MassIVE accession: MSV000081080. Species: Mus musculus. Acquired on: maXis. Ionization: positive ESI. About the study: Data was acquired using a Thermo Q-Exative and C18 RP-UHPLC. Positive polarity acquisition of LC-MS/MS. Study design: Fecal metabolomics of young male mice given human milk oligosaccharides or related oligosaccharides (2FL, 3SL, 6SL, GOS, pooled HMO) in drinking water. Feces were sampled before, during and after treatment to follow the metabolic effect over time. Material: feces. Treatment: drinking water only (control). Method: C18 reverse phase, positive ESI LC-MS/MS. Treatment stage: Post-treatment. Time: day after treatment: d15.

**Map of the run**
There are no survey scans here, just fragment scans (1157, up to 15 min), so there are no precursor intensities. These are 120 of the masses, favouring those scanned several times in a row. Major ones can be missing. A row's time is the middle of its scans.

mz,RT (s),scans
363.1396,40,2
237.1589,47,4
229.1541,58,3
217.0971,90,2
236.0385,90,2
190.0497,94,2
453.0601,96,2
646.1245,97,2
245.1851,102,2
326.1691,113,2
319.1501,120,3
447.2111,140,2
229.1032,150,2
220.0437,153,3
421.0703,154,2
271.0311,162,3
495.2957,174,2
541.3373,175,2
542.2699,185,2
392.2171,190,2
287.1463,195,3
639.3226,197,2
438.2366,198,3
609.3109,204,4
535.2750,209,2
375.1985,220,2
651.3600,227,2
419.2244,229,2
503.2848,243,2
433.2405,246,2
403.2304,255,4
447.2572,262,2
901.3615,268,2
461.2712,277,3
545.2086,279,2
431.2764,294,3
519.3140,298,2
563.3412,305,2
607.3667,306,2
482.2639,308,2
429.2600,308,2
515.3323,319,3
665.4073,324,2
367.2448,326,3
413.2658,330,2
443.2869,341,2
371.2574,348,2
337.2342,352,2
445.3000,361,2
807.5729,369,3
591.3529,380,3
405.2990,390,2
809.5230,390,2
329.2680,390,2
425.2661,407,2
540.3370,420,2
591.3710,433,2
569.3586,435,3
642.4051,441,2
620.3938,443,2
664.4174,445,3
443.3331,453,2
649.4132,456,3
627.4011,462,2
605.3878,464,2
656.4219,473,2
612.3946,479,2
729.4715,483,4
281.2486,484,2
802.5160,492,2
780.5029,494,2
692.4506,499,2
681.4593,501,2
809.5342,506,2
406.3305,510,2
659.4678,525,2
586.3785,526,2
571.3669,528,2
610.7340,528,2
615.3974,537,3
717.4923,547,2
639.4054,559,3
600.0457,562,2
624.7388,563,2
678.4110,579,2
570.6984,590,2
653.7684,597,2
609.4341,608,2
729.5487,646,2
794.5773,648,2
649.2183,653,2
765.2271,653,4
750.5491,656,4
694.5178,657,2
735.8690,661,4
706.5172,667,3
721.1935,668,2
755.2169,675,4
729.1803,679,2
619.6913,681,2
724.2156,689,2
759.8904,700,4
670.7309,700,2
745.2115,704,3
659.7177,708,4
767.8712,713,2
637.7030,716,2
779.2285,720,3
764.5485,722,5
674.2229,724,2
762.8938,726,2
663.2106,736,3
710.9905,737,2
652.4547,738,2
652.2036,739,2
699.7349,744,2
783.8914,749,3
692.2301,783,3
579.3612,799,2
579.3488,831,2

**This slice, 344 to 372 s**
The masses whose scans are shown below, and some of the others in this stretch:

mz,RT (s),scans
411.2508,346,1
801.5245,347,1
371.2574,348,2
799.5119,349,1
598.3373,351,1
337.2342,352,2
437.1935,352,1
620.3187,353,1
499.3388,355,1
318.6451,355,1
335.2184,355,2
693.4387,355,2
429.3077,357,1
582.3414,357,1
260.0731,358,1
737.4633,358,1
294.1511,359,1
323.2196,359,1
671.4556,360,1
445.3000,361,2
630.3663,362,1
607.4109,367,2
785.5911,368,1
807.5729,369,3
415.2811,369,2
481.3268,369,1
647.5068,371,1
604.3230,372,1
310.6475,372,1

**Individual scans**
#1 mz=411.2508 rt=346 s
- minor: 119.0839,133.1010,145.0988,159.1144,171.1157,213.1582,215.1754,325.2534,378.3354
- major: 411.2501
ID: C24H36NaO4+; most likely C24H36O4 as [M+Na]+. No structure assigned.
Peak assignments:
411.2501 C24H36NaO4+ (precursor)
325.2534 C23H33O+
133.1010 C10H13+
Chance of each structure for C24H36O4 [M+Na]+:
Bolandiol dipropionate, CCC(=O)OC1C=C2CCC3C(CCC4(C)C(OC(=O)CC)CCC34)C2CC1 0.40
other 0.60

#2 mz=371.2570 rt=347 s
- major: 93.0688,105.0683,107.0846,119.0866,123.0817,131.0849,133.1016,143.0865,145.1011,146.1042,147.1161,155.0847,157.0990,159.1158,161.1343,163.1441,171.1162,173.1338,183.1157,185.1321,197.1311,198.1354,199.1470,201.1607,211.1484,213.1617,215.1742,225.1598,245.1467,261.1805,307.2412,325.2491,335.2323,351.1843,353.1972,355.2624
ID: The ion is C24H35O3+. Class: Steroids and steroid derivatives. A better scan would help confirm this.
Peak assignments:
307.2412 C23H31+
211.1484 C16H19+
199.1470 C15H19+
197.1311 C15H17+
185.1321 C14H17+
183.1157 C14H15+
173.1338 C13H17+
171.1162 C13H15+
159.1158 C12H15+
155.0847 C12H11+
147.1161 C11H15+
145.1011 C11H13+
143.0865 C11H11+
133.1016 C10H13+
131.0849 C10H11+
123.0817 C8H11O+
119.0866 C9H11+
107.0846 C8H11+
93.0688 C7H9+

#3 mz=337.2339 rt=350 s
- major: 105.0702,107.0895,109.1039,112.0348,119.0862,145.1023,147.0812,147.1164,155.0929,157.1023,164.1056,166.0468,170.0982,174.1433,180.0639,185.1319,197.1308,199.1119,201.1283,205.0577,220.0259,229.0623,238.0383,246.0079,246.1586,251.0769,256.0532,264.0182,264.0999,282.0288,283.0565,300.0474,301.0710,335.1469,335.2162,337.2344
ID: Ion formula probably C18H34NaO4+. Another ion of the same compound would help confirm this. Some main peaks are unassigned, so the spectrum may be mixed.

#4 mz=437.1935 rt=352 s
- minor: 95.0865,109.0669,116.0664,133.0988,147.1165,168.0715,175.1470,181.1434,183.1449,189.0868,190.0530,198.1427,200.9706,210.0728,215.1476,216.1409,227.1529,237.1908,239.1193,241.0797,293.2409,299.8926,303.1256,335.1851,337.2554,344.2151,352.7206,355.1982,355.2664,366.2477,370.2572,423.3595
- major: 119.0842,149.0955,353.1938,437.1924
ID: Ion formula probably C24H30NaO6+. A better scan would help confirm this.

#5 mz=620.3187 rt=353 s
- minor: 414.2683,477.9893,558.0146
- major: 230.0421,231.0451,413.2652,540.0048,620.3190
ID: Candidate ion formulas, none certain: C29H51NO11P+ 0.16. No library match.

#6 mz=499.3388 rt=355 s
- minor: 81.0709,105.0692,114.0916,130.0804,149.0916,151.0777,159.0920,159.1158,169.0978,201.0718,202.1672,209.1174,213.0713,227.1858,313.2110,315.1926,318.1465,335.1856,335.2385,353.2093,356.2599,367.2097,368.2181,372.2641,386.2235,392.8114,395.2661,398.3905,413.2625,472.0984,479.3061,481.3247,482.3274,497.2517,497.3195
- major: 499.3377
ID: Ion formula probably C29H48NaO5+. A better scan would help confirm this.

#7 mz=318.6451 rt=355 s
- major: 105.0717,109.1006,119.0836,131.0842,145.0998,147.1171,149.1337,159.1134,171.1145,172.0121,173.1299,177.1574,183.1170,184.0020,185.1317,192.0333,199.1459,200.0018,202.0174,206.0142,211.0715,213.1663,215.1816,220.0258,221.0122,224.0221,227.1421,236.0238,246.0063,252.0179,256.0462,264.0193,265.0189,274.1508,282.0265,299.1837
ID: Formula: undetermined. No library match.

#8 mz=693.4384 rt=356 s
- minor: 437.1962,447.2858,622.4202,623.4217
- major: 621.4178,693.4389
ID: Ion formula probably C33H66NaO13+. Another ion of the same compound would help confirm this.
Peak assignments:
693.4389 C33H66NaO13+ (precursor)
437.1962 C17H34NaO11+

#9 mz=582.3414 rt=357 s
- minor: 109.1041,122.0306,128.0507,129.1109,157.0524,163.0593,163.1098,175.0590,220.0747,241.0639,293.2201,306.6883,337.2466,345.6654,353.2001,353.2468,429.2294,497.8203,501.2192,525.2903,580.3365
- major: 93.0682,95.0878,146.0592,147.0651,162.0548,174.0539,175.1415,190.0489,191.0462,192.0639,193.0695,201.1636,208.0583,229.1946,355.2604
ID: Ion formula probably C34H48NO7+. A better scan would help confirm this.
Peak assignments:
429.2294 C25H33O6+
355.2604 C24H35O2+
353.2468 C24H33O2+
229.1946 C17H25+
220.0747 C15H10NO+
201.1636 C15H21+
192.0639 C10H10NO3+
190.0489 C10H8NO3+
174.0539 C10H8NO2+
162.0548 C9H8NO2+
146.0592 C9H8NO+
128.0507 C9H6N+

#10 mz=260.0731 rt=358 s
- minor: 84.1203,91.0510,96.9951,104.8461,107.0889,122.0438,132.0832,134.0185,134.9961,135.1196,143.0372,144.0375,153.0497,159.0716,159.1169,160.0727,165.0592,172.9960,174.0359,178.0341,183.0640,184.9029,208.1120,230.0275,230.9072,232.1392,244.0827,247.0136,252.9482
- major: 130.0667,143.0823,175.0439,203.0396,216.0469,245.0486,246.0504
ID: C14H14NO2S+; most likely C14H13NO2S as [M+H]+. No structure assigned. A better scan would help confirm this.
Peak assignments:
230.0275 C12H8NO2S+
216.0469 C12H10NOS+
174.0359 C10H8NS+

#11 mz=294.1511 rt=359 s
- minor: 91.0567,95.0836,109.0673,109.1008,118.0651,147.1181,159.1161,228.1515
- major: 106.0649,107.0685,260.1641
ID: C16H24NO2S+; most likely C16H23NO2S as [M+H]+. No structure assigned. A better scan would help confirm this.
Peak assignments:
260.1641 C16H22NO2+
159.1161 C12H15+
118.0651 C8H8N+
109.1008 C8H13+
106.0649 C7H8N+
91.0567 C4H11S+

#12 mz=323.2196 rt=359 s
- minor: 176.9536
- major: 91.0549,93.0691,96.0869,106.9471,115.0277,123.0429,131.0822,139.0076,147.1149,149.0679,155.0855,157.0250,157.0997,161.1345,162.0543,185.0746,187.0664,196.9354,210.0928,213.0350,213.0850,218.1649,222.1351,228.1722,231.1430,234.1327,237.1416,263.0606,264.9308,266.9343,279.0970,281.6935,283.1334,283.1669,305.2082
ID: The ion is C19H31O4+. A better scan would help confirm this. Some main peaks are unassigned, so the spectrum may be mixed.

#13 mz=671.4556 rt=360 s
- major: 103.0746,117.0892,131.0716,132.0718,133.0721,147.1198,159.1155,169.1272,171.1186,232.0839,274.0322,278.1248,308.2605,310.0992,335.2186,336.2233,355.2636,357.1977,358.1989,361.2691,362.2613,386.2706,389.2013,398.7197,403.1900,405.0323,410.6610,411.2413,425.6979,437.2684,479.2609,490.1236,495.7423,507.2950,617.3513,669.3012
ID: Ion formula probably C33H67O13+. A better scan would help confirm this. Some main peaks are unassigned, so the spectrum may be mixed.

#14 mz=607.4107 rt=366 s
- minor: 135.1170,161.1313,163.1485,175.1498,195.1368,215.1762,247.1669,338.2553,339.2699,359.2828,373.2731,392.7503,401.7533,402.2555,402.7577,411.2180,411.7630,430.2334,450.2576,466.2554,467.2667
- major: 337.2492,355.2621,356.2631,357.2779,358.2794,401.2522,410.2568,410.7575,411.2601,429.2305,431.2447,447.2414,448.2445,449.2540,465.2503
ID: Fragments with one fitting formula: 163.1485 C12H19+, 135.1170 C10H15+. Formula: undetermined. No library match.

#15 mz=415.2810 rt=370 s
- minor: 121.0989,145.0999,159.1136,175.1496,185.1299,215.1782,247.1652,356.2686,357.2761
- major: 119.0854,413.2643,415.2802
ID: The ion is C24H40NaO4+. A better scan would help confirm this.

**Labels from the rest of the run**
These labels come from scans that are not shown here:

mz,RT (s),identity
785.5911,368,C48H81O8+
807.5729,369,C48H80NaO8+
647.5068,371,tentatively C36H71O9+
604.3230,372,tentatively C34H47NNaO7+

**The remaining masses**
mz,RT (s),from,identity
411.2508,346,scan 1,probably C24H36O4 [M+Na]+
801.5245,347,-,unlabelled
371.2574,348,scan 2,probably C24H35O3+
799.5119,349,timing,probably [2M+Na]+ of the molecule that gives 411.2508 (C24H36O4)
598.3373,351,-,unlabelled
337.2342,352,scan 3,tentatively C18H34NaO4+ (the spectrum may be mixed)
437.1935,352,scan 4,tentatively C24H30NaO6+
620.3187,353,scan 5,unlabelled
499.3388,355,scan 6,tentatively C29H48NaO5+
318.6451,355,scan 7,unlabelled
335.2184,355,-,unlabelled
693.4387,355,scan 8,tentatively C33H66NaO13+
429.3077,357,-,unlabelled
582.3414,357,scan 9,tentatively C34H48NO7+
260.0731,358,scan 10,probably C14H13NO2S [M+H]+
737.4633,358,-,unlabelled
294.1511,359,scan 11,probably C16H23NO2S [M+H]+
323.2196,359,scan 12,probably C19H31O4+ (the spectrum may be mixed)
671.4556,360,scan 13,tentatively C33H67O13+ (the spectrum may be mixed)
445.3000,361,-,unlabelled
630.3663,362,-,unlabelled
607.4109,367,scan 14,unlabelled
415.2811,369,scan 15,probably C24H40NaO4+
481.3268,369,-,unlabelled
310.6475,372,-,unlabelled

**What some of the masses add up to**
- At 346 s, 2 masses probably come from one molecule, C24H36O4: 411.2508 [M+Na]+ and 799.5119 [2M+Na]+.